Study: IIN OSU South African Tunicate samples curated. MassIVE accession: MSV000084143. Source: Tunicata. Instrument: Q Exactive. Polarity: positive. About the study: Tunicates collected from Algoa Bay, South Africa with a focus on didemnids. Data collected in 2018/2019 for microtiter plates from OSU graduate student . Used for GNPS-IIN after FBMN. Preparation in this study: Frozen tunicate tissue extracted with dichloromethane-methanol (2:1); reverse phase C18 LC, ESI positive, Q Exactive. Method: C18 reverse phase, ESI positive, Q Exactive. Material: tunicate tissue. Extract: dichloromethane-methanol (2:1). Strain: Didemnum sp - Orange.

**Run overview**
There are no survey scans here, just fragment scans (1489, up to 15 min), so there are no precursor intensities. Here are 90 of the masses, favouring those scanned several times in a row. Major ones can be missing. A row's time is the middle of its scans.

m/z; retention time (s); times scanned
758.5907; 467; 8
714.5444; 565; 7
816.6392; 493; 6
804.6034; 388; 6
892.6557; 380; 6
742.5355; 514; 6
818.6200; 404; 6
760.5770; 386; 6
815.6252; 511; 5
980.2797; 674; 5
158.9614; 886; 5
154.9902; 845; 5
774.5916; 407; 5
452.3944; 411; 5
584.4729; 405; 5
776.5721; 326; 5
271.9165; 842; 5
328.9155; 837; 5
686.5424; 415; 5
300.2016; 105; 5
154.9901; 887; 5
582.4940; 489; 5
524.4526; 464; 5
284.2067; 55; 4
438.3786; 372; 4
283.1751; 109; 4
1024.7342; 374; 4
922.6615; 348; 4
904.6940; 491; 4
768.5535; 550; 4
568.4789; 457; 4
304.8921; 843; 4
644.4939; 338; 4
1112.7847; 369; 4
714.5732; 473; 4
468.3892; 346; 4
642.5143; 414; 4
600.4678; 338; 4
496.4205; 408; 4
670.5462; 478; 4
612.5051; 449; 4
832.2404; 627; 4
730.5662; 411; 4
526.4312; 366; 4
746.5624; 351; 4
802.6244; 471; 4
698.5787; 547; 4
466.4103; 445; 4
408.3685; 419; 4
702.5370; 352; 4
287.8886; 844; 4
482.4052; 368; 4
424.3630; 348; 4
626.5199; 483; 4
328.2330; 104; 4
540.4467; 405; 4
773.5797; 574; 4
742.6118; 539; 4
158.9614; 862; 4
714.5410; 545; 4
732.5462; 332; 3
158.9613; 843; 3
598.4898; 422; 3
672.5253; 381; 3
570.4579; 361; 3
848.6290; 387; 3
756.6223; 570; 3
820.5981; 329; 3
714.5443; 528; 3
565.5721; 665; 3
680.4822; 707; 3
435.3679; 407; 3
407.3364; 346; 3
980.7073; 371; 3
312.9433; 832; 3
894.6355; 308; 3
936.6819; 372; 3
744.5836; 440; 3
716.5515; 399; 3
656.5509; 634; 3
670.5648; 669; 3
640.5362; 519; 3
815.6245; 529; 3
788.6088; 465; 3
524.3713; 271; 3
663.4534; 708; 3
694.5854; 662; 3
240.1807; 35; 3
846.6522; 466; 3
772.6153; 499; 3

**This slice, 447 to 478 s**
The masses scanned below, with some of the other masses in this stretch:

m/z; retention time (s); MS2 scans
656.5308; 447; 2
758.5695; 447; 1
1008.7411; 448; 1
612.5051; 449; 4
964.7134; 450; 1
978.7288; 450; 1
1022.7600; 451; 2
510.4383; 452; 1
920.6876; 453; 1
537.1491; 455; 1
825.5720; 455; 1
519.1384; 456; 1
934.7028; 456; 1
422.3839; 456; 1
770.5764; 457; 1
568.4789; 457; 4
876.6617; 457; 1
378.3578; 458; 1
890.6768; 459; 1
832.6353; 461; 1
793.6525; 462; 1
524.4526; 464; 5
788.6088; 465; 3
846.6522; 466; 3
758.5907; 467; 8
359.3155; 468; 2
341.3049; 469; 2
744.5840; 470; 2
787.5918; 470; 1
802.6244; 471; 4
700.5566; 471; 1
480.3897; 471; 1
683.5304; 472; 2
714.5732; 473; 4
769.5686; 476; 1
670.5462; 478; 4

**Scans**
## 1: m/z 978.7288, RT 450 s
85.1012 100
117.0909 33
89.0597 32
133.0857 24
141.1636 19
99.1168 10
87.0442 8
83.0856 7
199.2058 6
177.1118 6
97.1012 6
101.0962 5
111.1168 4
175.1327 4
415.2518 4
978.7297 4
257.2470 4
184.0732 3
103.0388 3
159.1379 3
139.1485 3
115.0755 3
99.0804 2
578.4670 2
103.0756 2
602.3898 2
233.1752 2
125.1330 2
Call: Small ions: 141.1636 C10H21+, 117.0909 C6H13O2+, 99.1168 C7H15+, 97.1012 C7H13+, 89.0597 C4H9O2+, 87.0442 C4H7O2+, 85.1012 C6H13+, 83.0856 C6H11+. Possible markers: 89.0597 (polyethylene glycol unit). No formula scored well. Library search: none.

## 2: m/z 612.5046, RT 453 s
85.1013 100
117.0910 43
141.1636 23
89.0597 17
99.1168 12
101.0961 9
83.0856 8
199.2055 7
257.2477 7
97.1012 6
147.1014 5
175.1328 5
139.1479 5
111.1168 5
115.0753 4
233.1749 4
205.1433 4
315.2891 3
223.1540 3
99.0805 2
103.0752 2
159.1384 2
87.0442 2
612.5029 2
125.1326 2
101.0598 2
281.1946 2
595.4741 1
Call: Ion C32H70NO9+, likely [M+NH4]+ of C32H66O9; structure open. Estimated probability 0.90. Class: Organooxygen compounds.
Fragment ions:
- m/z 83.0856 C6H11+
- m/z 85.1013 C6H13+
- m/z 97.1012 C7H13+
- m/z 99.1168 C7H15+
- m/z 101.0961 C6H13O+
- m/z 111.1168 C8H15+
- m/z 115.0753 C6H11O2+
- m/z 117.0910 C6H13O2+
- m/z 139.1479 C10H19+
- m/z 141.1636 C10H21+
- m/z 147.1014 C7H15O3+
- m/z 175.1328 C9H19O3+
- m/z 199.2055 C13H27O+
- m/z 257.2477 C16H33O2+
- m/z 612.5029 C32H70NO9+ precursor
Possible structures for C32H66O9 [M+NH4]+ (probability):
- 20% CCCCCCCCCCOCC(C)OCC(C)OCC(C)OCC(C)OCC(C)OCC(C)OCCOCCO (in silico)
- 80% other

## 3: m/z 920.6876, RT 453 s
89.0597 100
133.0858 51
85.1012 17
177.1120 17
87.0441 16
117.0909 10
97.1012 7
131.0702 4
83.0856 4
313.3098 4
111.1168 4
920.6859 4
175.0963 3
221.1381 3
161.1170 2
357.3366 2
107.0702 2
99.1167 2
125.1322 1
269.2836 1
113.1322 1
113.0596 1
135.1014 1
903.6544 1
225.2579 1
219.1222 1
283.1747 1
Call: Tentatively CCCCCCCCCCCCCCCCOCCOCCOCCOCCOCCOCCOCCOCCOCCOCCOCCOCCOCCOCCOCCO or a related isomer (C46H94O16, [M+NH4]+). Estimated probability 0.51. Class: Organooxygen compounds.
Fragment ions:
- m/z 83.0856 C6H11+
- m/z 85.1012 C6H13+
- m/z 87.0441 C4H7O2+
- m/z 89.0597 C4H9O2+
- m/z 97.1012 C7H13+
- m/z 117.0909 C6H13O2+
- m/z 131.0702 C6H11O3+
- m/z 920.6859 C46H98NO16+ precursor
Possible structures for C46H94O16 [M+NH4]+ (probability):
- 37% CCCCCCCCCCCCCCCCOCCOCCOCCOCCOCCOCCOCCOCCOCCOCCOCCOCCOCCOCCOCCO
- 63% other

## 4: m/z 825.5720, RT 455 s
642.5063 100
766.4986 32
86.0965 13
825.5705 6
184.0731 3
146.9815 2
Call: Ion C43H83N2NaO9P+, likely [M+Na]+ of C43H83N2O9P; structure open. Estimated probability 0.79. Class: Sphingolipids.
Fragment ions:
- m/z 86.0965 C5H12N+
- m/z 766.4986 C40H74NNaO9P+
- m/z 825.5705 C43H83N2NaO9P+ precursor
Possible structures for C43H83N2O9P [M+Na]+ (probability):
- 17% CCCCCCCCCCCCCC=CC(O)C(COP(=O)([O-])OCC[N+](C)(C)C)NC(=O)CCCCCCC1C(O)CC(O)C1C=CC(O)CCCCC
- 83% other

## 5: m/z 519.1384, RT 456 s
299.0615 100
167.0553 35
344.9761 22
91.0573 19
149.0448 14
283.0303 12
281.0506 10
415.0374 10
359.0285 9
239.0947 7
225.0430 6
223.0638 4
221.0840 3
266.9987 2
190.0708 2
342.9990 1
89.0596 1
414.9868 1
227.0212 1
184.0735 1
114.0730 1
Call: Reads as siloxane background ion. Estimated probability 0.95.

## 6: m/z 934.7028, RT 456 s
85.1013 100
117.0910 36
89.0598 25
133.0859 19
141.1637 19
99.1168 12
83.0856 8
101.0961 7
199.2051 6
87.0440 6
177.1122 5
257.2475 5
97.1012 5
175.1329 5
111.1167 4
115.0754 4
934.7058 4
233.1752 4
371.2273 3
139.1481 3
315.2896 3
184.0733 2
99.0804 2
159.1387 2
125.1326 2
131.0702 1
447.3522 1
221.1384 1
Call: Tentative composition C47H100NO16+. Estimated probability 0.58.
Fragment ions:
- m/z 83.0856 C6H11+
- m/z 85.1013 C6H13+
- m/z 87.0440 C4H7O2+
- m/z 89.0598 C4H9O2+
- m/z 97.1012 C7H13+
- m/z 99.1168 C7H15+
- m/z 101.0961 C6H13O+
- m/z 117.0910 C6H13O2+
- m/z 141.1637 C10H21+
- m/z 175.1329 C9H19O3+
- m/z 199.2051 C13H27O+
- m/z 257.2475 C16H33O2+
- m/z 934.7058 C47H100NO16+ precursor
Possible structures for C47H96O16 [M+NH4]+ (probability):
- 15% CCCCCCCCCCOCC(C)OCC(C)OCC(C)OCC(C)OCC(C)OCC(C)OCC(C)OCCOCCOCCOCCOCCOCCOCCOCCO (in silico)
- 85% other

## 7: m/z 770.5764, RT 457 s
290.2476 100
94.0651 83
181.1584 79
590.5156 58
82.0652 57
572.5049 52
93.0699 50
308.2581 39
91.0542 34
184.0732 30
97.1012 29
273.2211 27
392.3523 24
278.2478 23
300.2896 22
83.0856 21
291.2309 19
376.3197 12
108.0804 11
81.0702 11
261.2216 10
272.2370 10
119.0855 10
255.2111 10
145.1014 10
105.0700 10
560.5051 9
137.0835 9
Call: Neutral losses: C6H12O6 to 590.5156. Small ions: 145.1014 C11H13+, 119.0855 C9H11+, 108.0804 C7H10N+, 105.0700 C8H9+, 97.1012 C7H13+, 94.0651 C6H8N+, 93.0699 C7H9+, 91.0542 C7H7+, 83.0856 C6H11+, 82.0652 C5H8N+, 81.0702 C6H9+. Possible markers: 91.0542 (benzyl or tropylium). No formula scored well. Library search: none.

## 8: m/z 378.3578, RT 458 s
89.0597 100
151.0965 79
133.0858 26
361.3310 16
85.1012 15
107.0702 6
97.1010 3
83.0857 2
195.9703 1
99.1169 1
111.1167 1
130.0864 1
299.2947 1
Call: Tentatively 2-[2-(2-pentadecoxyethoxy)ethoxy]ethanol, CCCCCCCCCCCCCCCOCCOCCOCCO or a related isomer (C21H44O4, [M+NH4]+). Estimated probability 0.66.
Fragment ions:
- m/z 85.1012 C6H13+
- m/z 107.0702 C4H11O3+
- m/z 151.0965 C6H15O4+
- m/z 361.3310 C21H45O4+

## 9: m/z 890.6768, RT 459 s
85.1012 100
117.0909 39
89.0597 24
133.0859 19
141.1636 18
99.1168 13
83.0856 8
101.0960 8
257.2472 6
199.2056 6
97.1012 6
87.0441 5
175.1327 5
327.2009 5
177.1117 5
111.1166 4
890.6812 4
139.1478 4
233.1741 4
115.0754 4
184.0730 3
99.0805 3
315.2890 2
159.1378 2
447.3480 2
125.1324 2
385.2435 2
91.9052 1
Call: Tentative composition C45H96NO15+. Estimated probability 0.61.
Fragment ions:
- m/z 83.0856 C6H11+
- m/z 85.1012 C6H13+
- m/z 87.0441 C4H7O2+
- m/z 89.0597 C4H9O2+
- m/z 97.1012 C7H13+
- m/z 99.1168 C7H15+
- m/z 101.0960 C6H13O+
- m/z 111.1166 C8H15+
- m/z 117.0909 C6H13O2+
- m/z 141.1636 C10H21+
- m/z 175.1327 C9H19O3+
- m/z 199.2056 C13H27O+
- m/z 257.2472 C16H33O2+
- m/z 327.2009 C14H31O8+
- m/z 890.6812 C45H96NO15+ precursor
Possible structures for C45H92O15 [M+NH4]+ (probability):
- 19% CCCCCCCCCCOCC(C)OCC(C)OCC(C)OCC(C)OCC(C)OCC(C)OCC(C)OCCOCCOCCOCCOCCOCCOCCO (in silico)
- 81% other

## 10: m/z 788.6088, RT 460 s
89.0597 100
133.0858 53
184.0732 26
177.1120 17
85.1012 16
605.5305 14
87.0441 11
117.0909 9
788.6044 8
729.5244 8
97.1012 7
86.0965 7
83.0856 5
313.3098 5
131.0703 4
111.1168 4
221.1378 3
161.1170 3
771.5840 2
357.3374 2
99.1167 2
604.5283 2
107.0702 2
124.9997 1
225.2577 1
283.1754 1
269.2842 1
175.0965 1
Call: Tentatively CCCCCCCCCCCCCCCCOCCOCCOCCOCCOCCOCCOCCOCCOCCOCCOCCOCCO or a related isomer (C40H82O13, [M+NH4]+). Estimated probability 0.52.
Fragment ions:
- m/z 83.0856 C6H11+
- m/z 85.1012 C6H13+
- m/z 87.0441 C4H7O2+
- m/z 89.0597 C4H9O2+
- m/z 97.1012 C7H13+
- m/z 117.0909 C6H13O2+
- m/z 131.0703 C6H11O3+
- m/z 313.3098 C20H41O2+
- m/z 788.6044 C40H86NO13+ precursor
Possible structures for C40H82O13 [M+NH4]+ (probability):
- 38% CCCCCCCCCCCCCCCCOCCOCCOCCOCCOCCOCCOCCOCCOCCOCCOCCOCCO
- 5% CCCCCCCCC(CCCCCC)COCCOCCOCCOCCOCCOCCOCCOCCOCCOCCOCCOCCO
- 4% CCCCCCCCCCCCC(CC)COCCOCCOCCOCCOCCOCCOCCOCCOCCOCCOCCOCCO
- 53% other

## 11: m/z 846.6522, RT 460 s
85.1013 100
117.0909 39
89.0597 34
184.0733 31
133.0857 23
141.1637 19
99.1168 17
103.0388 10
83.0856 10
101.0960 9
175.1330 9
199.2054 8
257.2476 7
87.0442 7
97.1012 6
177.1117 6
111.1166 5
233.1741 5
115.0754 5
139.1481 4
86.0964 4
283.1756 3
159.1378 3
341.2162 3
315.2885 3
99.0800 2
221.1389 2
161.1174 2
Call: Small ions: 141.1637 C10H21+, 117.0909 C6H13O2+, 111.1166 C8H15+, 103.0388 C4H7O3+, 101.0960 C6H13O+, 99.1168 C7H15+, 97.1012 C7H13+, 89.0597 C4H9O2+, 87.0442 C4H7O2+, 85.1013 C6H13+, 83.0856 C6H11+. Possible markers: 89.0597 (polyethylene glycol unit). No formula scored well. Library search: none.

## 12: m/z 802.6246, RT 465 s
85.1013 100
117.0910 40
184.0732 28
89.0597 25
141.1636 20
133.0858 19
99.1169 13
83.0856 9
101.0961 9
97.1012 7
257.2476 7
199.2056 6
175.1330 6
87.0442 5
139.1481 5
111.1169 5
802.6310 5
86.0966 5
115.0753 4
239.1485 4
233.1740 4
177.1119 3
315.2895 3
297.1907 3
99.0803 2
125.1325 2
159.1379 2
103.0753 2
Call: Ion C41H88NO13+, likely [M+NH4]+ of C41H84O13; structure open. Estimated probability 0.87.
Fragment ions:
- m/z 83.0856 C6H11+
- m/z 85.1013 C6H13+
- m/z 87.0442 C4H7O2+
- m/z 89.0597 C4H9O2+
- m/z 97.1012 C7H13+
- m/z 99.1169 C7H15+
- m/z 101.0961 C6H13O+
- m/z 111.1169 C8H15+
- m/z 117.0910 C6H13O2+
- m/z 139.1481 C10H19+
- m/z 141.1636 C10H21+
- m/z 175.1330 C9H19O3+
- m/z 199.2056 C13H27O+
- m/z 257.2476 C16H33O2+
- m/z 802.6310 C41H88NO13+ precursor
Possible structures for C41H84O13 [M+NH4]+ (probability):
- 19% CCCCCCCCCCOCC(C)OCC(C)OCC(C)OCC(C)OCC(C)OCC(C)OCC(C)OCCOCCOCCOCCOCCO (in silico)
- 81% other

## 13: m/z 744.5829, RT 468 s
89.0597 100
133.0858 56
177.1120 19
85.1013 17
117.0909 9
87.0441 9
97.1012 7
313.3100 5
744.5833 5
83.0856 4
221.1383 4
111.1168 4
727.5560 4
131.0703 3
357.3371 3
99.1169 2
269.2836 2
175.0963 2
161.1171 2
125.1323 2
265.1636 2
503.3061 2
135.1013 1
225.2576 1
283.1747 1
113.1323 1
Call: Tentatively CCCCCCCCCCCCCCCCOCCOCCOCCOCCOCCOCCOCCOCCOCCOCCOCCO or a related isomer (C38H78O12, [M+NH4]+). Estimated probability 0.63. Class: Organooxygen compounds.
Fragment ions:
- m/z 83.0856 C6H11+
- m/z 85.1013 C6H13+
- m/z 87.0441 C4H7O2+
- m/z 89.0597 C4H9O2+
- m/z 97.1012 C7H13+
- m/z 117.0909 C6H13O2+
- m/z 313.3100 C20H41O2+
- m/z 744.5833 C38H82NO12+ precursor

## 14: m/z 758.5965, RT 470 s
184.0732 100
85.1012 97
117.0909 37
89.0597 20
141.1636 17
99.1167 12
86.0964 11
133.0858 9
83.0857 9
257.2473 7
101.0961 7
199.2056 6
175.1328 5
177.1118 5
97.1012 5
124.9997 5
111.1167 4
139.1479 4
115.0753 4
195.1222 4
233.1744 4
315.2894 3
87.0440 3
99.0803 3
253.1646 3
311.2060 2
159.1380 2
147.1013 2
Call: Small ions: 141.1636 C10H21+, 117.0909 C6H13O2+, 101.0961 C6H13O+, 99.1167 C7H15+, 97.1012 C7H13+, 89.0597 C4H9O2+, 86.0964 C5H12N+, 85.1012 C6H13+, 83.0857 C6H11+. Possible markers: 89.0597 (polyethylene glycol unit). Tentative formulas, best first: C43H86NO5P2+ 0.31. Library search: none.

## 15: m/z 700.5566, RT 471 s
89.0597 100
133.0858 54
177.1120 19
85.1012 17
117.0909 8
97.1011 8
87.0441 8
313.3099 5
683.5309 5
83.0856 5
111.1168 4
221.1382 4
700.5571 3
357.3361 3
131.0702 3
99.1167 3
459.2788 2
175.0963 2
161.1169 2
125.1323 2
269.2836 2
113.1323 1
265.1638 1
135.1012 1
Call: Tentatively CCCCCCCCCCCCCCCCOCCOCCOCCOCCOCCOCCOCCOCCOCCOCCO or a related isomer (C36H74O11, [M+NH4]+). Estimated probability 0.51. Class: Organooxygen compounds.
Fragment ions:
- m/z 83.0856 C6H11+
- m/z 85.1012 C6H13+
- m/z 87.0441 C4H7O2+
- m/z 89.0597 C4H9O2+
- m/z 97.1011 C7H13+
- m/z 111.1168 C8H15+
- m/z 117.0909 C6H13O2+
- m/z 313.3099 C20H41O2+
- m/z 683.5309 C36H75O11+
- m/z 700.5571 C36H78NO11+ precursor

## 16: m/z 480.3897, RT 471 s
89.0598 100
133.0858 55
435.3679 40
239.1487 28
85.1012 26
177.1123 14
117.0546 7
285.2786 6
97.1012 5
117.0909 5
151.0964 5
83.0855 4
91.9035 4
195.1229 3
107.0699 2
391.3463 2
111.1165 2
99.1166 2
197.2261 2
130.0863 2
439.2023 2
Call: Tentative composition C25H54NO7+. Estimated probability 0.66.
Fragment ions:
- m/z 83.0855 C6H11+
- m/z 85.1012 C6H13+
- m/z 97.1012 C7H13+
- m/z 117.0546 C5H9O3+
- m/z 117.0909 C6H13O2+
- m/z 151.0964 C6H15O4+
- m/z 239.1487 C10H23O6+
- m/z 285.2786 C18H37O2+
- m/z 435.3679 C24H51O6+

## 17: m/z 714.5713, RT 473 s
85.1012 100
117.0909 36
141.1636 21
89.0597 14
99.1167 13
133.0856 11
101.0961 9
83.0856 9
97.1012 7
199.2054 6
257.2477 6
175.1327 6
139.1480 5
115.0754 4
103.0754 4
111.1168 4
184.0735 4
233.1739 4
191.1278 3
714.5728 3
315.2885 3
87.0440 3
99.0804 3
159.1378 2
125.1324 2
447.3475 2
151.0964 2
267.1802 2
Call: Tentative composition C37H80NO11+. The call may need more than this one scan. Estimated probability 0.62.
Fragment ions:
- m/z 83.0856 C6H11+
- m/z 85.1012 C6H13+
- m/z 97.1012 C7H13+
- m/z 99.1167 C7H15+
- m/z 101.0961 C6H13O+
- m/z 103.0754 C5H11O2+
- m/z 111.1168 C8H15+
- m/z 115.0754 C6H11O2+
- m/z 117.0909 C6H13O2+
- m/z 139.1480 C10H19+
- m/z 141.1636 C10H21+
- m/z 175.1327 C9H19O3+
- m/z 199.2054 C13H27O+
- m/z 257.2477 C16H33O2+
- m/z 714.5728 C37H80NO11+ precursor

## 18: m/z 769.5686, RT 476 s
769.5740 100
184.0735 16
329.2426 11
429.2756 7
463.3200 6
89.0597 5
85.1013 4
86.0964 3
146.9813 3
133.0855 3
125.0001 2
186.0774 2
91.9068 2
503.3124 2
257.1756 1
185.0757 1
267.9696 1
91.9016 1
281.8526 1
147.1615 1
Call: Small ions: 89.0597 C4H9O2+, 86.0964 C5H12N+, 85.1013 C6H13+. Possible markers: 89.0597 (polyethylene glycol unit). No formula scored well. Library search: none.

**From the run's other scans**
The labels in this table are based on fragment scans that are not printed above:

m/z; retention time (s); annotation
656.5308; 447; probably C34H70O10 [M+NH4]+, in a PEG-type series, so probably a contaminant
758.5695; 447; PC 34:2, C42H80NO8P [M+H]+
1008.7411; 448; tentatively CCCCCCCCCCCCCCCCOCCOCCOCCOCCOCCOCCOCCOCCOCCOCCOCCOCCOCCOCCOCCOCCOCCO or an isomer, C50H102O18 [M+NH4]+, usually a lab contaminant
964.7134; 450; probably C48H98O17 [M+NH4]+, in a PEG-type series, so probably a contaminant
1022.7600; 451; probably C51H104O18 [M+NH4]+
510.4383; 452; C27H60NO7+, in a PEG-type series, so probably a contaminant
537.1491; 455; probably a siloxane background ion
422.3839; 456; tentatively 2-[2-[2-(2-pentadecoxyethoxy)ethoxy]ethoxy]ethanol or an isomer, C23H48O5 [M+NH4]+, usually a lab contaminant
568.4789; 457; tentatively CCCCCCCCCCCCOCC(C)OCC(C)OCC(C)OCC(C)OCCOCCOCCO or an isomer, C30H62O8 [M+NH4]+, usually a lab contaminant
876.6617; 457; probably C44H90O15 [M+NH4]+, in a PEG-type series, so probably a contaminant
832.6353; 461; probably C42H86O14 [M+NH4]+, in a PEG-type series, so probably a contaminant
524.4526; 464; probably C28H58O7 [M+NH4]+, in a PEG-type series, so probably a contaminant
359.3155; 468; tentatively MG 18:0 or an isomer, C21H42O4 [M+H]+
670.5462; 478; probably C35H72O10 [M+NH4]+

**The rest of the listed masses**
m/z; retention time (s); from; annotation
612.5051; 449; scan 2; probably C32H66O9 [M+NH4]+, in a PEG-type series, so probably a contaminant
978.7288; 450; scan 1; unlabelled
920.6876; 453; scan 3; tentatively CCCCCCCCCCCCCCCCOCCOCCOCCOCCOCCOCCOCCOCCOCCOCCOCCOCCOCCOCCOCCO or an isomer, C46H94O16 [M+NH4]+, usually a lab contaminant
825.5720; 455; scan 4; probably C43H83N2O9P [M+Na]+
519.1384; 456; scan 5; probably a siloxane background ion
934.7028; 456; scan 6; tentatively C47H100NO16+
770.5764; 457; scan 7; unlabelled
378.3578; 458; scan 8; tentatively 2-[2-(2-pentadecoxyethoxy)ethoxy]ethanol or an isomer, C21H44O4 [M+NH4]+, usually a lab contaminant
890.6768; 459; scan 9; tentatively C45H96NO15+
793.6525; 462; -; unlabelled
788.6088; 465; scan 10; tentatively CCCCCCCCCCCCCCCCOCCOCCOCCOCCOCCOCCOCCOCCOCCOCCOCCOCCO or an isomer, C40H82O13 [M+NH4]+, usually a lab contaminant
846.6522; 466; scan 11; unlabelled
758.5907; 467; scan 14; unlabelled
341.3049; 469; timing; probably [M+H-H2O]+ of the molecule that gives 359.3155 (tentatively MG 18:0 or an isomer)
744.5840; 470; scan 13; tentatively CCCCCCCCCCCCCCCCOCCOCCOCCOCCOCCOCCOCCOCCOCCOCCOCCO or an isomer, C38H78O12 [M+NH4]+, usually a lab contaminant
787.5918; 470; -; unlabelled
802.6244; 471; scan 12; probably C41H84O13 [M+NH4]+
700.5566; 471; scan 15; tentatively CCCCCCCCCCCCCCCCOCCOCCOCCOCCOCCOCCOCCOCCOCCOCCO or an isomer, C36H74O11 [M+NH4]+, usually a lab contaminant
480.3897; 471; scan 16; tentatively C25H54NO7+
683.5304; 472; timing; probably [M+H]+ of the molecule that gives 700.5566 (C36H74O11), usually a lab contaminant
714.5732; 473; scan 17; tentatively C37H80NO11+
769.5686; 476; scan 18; unlabelled

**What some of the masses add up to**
- At 468 s, 2 masses probably come from one molecule, tentatively MG 18:0 or an isomer (C21H42O4): 359.3155 [M+H]+ and 341.3049 [M+H-H2O]+.
- At 471 s, 2 masses probably come from one molecule, tentatively CCCCCCCCCCCCCCCCOCCOCCOCCOCCOCCOCCOCCOCCOCCOCCO or an isomer (C36H74O11), usually a lab contaminant: 700.5566 [M+NH4]+ and 683.5304 [M+H]+.